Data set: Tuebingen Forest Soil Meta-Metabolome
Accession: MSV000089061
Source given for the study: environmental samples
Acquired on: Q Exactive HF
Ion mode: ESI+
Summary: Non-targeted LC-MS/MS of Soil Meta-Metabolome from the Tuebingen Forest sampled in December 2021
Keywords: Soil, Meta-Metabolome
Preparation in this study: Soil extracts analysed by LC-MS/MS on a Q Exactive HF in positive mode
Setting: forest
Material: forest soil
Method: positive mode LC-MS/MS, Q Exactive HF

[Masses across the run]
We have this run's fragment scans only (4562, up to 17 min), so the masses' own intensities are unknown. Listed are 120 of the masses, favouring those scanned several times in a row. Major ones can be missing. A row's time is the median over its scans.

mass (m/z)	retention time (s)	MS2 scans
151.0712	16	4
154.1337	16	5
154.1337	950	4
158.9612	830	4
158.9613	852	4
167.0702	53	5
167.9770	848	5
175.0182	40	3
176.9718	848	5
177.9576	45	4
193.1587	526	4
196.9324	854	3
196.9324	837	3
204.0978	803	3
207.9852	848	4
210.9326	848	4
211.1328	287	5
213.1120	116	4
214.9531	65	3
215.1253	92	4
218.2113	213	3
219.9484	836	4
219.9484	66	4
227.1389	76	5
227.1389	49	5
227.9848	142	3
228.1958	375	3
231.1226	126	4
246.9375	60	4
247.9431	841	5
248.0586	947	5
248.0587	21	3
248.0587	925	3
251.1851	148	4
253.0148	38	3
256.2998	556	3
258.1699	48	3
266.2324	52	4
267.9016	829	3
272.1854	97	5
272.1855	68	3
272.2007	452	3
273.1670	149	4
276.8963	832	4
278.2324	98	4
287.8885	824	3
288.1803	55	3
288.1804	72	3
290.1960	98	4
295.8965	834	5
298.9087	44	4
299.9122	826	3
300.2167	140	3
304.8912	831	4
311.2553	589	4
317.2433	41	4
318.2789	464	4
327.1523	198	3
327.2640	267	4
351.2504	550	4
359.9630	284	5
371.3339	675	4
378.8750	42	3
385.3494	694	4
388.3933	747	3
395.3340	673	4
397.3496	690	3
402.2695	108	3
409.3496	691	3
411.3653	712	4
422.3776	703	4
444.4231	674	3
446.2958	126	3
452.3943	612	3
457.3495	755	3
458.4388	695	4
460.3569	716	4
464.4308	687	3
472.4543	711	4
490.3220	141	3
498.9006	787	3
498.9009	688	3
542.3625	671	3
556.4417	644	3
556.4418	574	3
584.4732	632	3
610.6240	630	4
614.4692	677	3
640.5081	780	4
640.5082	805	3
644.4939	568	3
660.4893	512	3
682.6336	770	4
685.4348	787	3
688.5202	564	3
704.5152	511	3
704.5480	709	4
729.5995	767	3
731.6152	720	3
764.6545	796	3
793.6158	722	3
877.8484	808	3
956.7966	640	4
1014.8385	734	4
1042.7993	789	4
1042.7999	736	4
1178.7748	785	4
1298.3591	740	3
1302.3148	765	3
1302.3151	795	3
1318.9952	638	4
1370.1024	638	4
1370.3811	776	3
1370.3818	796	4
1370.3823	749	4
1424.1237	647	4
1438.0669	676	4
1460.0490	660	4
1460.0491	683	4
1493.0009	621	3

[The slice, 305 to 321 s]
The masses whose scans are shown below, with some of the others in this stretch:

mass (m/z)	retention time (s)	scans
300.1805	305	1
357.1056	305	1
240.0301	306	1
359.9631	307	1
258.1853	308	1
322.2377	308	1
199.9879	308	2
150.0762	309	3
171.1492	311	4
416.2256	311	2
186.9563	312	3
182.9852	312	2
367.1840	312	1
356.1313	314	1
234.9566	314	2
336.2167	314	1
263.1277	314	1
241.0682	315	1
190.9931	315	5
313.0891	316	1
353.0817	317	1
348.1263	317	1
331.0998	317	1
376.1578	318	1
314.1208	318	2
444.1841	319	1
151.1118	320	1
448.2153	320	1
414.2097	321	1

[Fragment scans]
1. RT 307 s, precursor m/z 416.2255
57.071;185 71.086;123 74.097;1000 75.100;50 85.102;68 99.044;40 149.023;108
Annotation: Fragments with one fitting formula: 85.102 C6H13+, 74.097 C4H12N+, 71.086 C5H11+.

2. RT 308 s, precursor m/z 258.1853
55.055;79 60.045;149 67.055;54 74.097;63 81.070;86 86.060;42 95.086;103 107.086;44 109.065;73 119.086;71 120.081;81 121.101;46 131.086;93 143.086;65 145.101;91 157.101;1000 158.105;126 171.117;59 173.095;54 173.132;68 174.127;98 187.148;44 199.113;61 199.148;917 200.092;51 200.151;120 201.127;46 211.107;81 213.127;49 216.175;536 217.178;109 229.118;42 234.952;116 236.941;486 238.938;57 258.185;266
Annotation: Composition C17H24NO+; not identified further.
Annotated peaks: m/z 258.185 precursor | m/z 216.175 C15H22N+ (loss of C2H2O) | m/z 201.127 C14H17O+ (loss of C3H7N) | m/z 199.148 C15H19+ (loss of C2H5NO) | m/z 187.148 C14H19+ (loss of C3H5NO) | m/z 174.127 C12H16N+ (loss of C5H8O) | m/z 173.132 C13H17+ (loss of C4H7NO) | m/z 171.117 C13H15+ (loss of C4H9NO) | m/z 157.101 C12H13+ | m/z 145.101 C11H13+ | m/z 143.086 C11H11+ | m/z 131.086 C10H11+ | m/z 121.101 C9H13+ | m/z 120.081 C8H10N+ | m/z 119.086 C9H11+ | m/z 109.065 C7H9O+ | m/z 107.086 C8H11+ | m/z 95.086 C7H11+ | m/z 86.060 C4H8NO+ | m/z 81.070 C6H9+ | m/z 74.097 C4H12N+ | m/z 67.055 C5H7+ | m/z 60.045 C2H6NO+ | m/z 55.055 C4H7+

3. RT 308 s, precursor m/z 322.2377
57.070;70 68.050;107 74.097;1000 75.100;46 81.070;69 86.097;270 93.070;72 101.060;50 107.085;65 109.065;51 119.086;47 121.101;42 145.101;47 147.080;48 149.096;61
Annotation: Best ion formula, uncertain: C19H32NO3+.
Annotated peaks: m/z 149.096 C10H13O+ | m/z 147.080 C10H11O+ | m/z 145.101 C11H13+ | m/z 121.101 C9H13+ | m/z 119.086 C9H11+ | m/z 109.065 C7H9O+ | m/z 107.085 C8H11+ | m/z 101.060 C5H9O2+ | m/z 93.070 C7H9+ | m/z 86.097 C5H12N+ | m/z 81.070 C6H9+ | m/z 74.097 C4H12N+ | m/z 68.050 C4H6N+ | m/z 57.070 C4H9+

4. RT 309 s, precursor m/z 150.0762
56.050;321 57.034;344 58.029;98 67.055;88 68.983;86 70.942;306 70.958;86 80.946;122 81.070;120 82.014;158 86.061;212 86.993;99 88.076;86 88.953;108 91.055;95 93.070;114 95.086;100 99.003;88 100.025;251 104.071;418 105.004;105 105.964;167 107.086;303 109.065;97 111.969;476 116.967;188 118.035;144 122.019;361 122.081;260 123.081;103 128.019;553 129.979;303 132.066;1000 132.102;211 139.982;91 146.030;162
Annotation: Likely formula C5H11NO4 ([M+H]+, ion C5H12NO4+). Much of the strong signal is not assigned to this ion.

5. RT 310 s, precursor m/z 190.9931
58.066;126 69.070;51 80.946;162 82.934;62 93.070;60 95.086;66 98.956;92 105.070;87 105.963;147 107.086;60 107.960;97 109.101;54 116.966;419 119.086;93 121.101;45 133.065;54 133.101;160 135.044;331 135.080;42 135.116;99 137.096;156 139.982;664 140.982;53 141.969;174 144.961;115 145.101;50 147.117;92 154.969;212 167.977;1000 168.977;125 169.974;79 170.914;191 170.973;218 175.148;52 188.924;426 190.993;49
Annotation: Reads as inorganic or metal-containing ion. A better scan would help confirm this.

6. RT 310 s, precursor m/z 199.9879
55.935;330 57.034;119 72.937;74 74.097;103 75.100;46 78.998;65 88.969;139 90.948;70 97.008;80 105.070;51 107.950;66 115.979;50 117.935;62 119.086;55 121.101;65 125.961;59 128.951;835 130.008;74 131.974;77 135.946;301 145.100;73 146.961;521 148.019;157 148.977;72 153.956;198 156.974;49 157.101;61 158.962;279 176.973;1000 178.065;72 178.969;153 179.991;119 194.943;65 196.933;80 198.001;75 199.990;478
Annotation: Reads as inorganic or metal-containing ion.

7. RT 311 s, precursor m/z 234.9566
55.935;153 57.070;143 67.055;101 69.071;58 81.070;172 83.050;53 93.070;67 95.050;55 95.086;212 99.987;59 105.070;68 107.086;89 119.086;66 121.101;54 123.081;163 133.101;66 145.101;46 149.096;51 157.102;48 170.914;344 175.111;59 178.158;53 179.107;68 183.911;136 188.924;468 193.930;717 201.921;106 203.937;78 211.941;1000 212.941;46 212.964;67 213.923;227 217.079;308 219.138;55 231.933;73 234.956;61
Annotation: Reads as iron adduct ion (FeC5H8N2O3Cl+).

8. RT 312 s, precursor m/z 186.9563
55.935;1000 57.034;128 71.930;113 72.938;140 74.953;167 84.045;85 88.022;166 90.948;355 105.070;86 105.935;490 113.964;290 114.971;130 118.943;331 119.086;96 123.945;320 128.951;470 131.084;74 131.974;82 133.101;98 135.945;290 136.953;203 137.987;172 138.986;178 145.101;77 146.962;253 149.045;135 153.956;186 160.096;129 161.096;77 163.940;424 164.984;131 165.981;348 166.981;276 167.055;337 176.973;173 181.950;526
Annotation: Reads as inorganic or metal-containing ion.

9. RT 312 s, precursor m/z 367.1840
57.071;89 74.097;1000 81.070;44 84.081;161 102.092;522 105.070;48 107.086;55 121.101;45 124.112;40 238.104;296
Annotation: Fragments with one fitting formula: 107.086 C8H11+, 102.092 C5H12NO+, 84.081 C5H10N+, 74.097 C4H12N+. Possible markers: 84.081 (lysine or pipecolate immonium). Ranked ion formulas (unconfirmed): C22H27N2OS+, score 0.10.

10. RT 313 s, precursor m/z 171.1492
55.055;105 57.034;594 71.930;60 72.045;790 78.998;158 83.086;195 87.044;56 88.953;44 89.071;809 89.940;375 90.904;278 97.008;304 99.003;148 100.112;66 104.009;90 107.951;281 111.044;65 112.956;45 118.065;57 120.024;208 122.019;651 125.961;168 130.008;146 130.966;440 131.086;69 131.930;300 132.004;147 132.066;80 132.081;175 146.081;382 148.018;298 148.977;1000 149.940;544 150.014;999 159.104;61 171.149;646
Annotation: Composition C9H19N2O+; not identified further. Much of the strong signal is not assigned to this ion.

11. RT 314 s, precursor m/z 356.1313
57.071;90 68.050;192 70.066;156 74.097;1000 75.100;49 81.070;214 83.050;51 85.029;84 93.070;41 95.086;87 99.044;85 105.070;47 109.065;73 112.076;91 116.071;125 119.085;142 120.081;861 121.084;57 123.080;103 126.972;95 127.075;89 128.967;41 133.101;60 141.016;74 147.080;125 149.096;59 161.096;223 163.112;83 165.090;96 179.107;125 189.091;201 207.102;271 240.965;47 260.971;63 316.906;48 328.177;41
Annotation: Fragments with one fitting formula: 163.112 C11H15O+, 161.096 C11H13O+, 149.096 C10H13O+, 123.080 C8H11O+, 120.081 C8H10N+, 119.085 C9H11+, 116.071 C5H10NO2+, 112.076 C6H10NO+, 109.065 C7H9O+, 99.044 C5H7O2+, 95.086 C7H11+, 85.029 C4H5O2+, 83.050 C5H7O+, 81.070 C6H9+, 74.097 C4H12N+, 70.066 C4H8N+, 68.050 C4H6N+, 57.071 C4H9+. Possible markers: 120.081 (phenylalanine immonium), 70.066 (proline immonium).

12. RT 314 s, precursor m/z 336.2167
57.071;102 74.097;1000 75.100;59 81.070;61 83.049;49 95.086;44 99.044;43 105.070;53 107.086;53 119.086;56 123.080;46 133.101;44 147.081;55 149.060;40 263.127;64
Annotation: Composition C19H30NO4+; not identified further.
Annotated peaks: m/z 149.060 C9H9O2+ | m/z 147.081 C10H11O+ | m/z 133.101 C10H13+ | m/z 123.080 C8H11O+ | m/z 119.086 C9H11+ | m/z 107.086 C8H11+ | m/z 105.070 C8H9+ | m/z 99.044 C5H7O2+ | m/z 95.086 C7H11+ | m/z 83.049 C5H7O+ | m/z 81.070 C6H9+ | m/z 57.071 C4H9+

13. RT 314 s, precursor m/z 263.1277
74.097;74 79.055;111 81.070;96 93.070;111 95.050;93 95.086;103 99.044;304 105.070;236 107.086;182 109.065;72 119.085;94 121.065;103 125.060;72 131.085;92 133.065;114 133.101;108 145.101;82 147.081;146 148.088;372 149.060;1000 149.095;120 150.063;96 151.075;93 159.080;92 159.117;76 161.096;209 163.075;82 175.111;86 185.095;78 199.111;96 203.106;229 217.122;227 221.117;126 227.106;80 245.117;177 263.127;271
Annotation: Composition C15H19O4+; not identified further.
Annotated peaks: m/z 263.127 precursor | m/z 245.117 C15H17O3+ (loss of H2O) | m/z 227.106 C15H15O2+ (loss of 2 H2O) | m/z 221.117 C13H17O3+ (loss of C2H2O) | m/z 217.122 C14H17O2+ (loss of CH2O2) | m/z 203.106 C13H15O2+ (loss of C2H4O2) | m/z 175.111 C12H15O+ (loss of C3H4O3) | m/z 163.075 C10H11O2+ | m/z 161.096 C11H13O+ | m/z 159.117 C12H15+ | m/z 159.080 C11H11O+ | m/z 151.075 C9H11O2+ | m/z 149.060 C9H9O2+ | m/z 148.088 C10H12O+• | m/z 147.081 C10H11O+ | m/z 145.101 C11H13+ | m/z 133.101 C10H13+ | m/z 133.065 C9H9O+ | m/z 131.085 C10H11+ | m/z 125.060 C7H9O2+ | m/z 121.065 C8H9O+ | m/z 119.085 C9H11+ | m/z 109.065 C7H9O+ | m/z 107.086 C8H11+ | m/z 105.070 C8H9+ | m/z 99.044 C5H7O2+ | m/z 95.086 C7H11+ | m/z 95.050 C6H7O+ | m/z 93.070 C7H9+ | m/z 81.070 C6H9+ | m/z 79.055 C6H7+

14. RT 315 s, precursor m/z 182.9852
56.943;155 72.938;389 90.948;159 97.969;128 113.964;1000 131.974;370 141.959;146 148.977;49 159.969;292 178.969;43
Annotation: Reads as inorganic or metal-containing ion.

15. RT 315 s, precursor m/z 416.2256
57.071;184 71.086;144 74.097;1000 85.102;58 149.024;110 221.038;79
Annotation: Fragments with one fitting formula: 85.102 C6H13+, 74.097 C4H12N+, 71.086 C5H11+. Ranked ion formulas (unconfirmed): C24H34NO3S+, score 0.12.

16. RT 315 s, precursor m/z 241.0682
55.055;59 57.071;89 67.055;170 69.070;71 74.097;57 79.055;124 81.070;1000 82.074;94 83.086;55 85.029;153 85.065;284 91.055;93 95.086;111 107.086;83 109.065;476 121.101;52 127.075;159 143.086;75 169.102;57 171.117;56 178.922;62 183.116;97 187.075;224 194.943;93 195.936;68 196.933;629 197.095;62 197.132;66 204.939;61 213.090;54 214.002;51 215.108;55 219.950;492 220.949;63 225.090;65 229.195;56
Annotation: Fragments with one fitting formula: 169.102 C13H13+, 143.086 C11H11+, 109.065 C7H9O+, 85.065 C5H9O+, 85.029 C4H5O2+, 83.086 C6H11+, 81.070 C6H9+, 79.055 C6H7+, 69.070 C5H9+, 67.055 C5H7+, 55.055 C4H7+.

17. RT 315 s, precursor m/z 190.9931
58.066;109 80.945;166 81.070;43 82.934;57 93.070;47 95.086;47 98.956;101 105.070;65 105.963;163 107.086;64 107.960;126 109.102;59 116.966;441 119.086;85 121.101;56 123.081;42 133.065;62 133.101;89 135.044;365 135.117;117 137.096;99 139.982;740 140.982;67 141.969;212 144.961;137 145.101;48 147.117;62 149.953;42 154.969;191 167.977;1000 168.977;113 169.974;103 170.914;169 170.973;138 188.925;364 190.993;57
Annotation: Reads as inorganic or metal-containing ion.

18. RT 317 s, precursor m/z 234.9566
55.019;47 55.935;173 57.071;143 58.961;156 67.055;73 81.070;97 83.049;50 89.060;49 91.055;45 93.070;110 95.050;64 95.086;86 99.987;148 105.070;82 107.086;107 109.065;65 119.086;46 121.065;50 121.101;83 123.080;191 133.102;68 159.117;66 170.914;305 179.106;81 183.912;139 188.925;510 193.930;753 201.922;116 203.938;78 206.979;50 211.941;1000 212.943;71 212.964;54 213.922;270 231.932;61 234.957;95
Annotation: Reads as iron adduct ion (FeC5H8N2O3Cl+).

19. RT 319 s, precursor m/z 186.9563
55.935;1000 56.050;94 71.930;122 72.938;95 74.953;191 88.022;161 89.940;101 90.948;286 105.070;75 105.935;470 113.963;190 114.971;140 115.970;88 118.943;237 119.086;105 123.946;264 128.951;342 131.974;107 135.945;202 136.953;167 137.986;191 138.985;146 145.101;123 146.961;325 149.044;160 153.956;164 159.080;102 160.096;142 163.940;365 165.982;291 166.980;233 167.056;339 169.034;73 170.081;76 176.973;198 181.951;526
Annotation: Reads as inorganic or metal-containing ion.

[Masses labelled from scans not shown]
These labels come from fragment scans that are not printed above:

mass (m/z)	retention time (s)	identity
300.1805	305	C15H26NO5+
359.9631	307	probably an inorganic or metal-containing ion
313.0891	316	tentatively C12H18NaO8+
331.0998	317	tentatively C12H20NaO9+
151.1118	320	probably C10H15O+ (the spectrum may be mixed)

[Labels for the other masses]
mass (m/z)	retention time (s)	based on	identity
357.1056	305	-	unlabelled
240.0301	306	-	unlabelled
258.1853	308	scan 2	C17H24NO+
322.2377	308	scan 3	tentatively C19H32NO3+
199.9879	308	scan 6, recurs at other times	probably an inorganic or metal-containing ion (perhaps background, or a peak's tail)
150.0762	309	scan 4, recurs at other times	probably C5H11NO4 [M+H]+ (the spectrum may be mixed) (perhaps background, or a peak's tail)
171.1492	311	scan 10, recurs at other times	probably C9H19N2O+ (the spectrum may be mixed) (perhaps background, or a peak's tail)
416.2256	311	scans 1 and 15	unlabelled
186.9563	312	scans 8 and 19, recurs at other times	probably an inorganic or metal-containing ion (perhaps background, or a peak's tail)
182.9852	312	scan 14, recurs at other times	probably an inorganic or metal-containing ion (perhaps background, or a peak's tail)
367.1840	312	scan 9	unlabelled
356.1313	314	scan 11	unlabelled
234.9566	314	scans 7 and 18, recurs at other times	probably an iron adduct ion (perhaps background, or a peak's tail)
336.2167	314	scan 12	C19H30NO4+
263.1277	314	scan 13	C15H19O4+
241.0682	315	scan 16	unlabelled
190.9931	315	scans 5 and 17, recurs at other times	probably an inorganic or metal-containing ion (perhaps background, or a peak's tail)
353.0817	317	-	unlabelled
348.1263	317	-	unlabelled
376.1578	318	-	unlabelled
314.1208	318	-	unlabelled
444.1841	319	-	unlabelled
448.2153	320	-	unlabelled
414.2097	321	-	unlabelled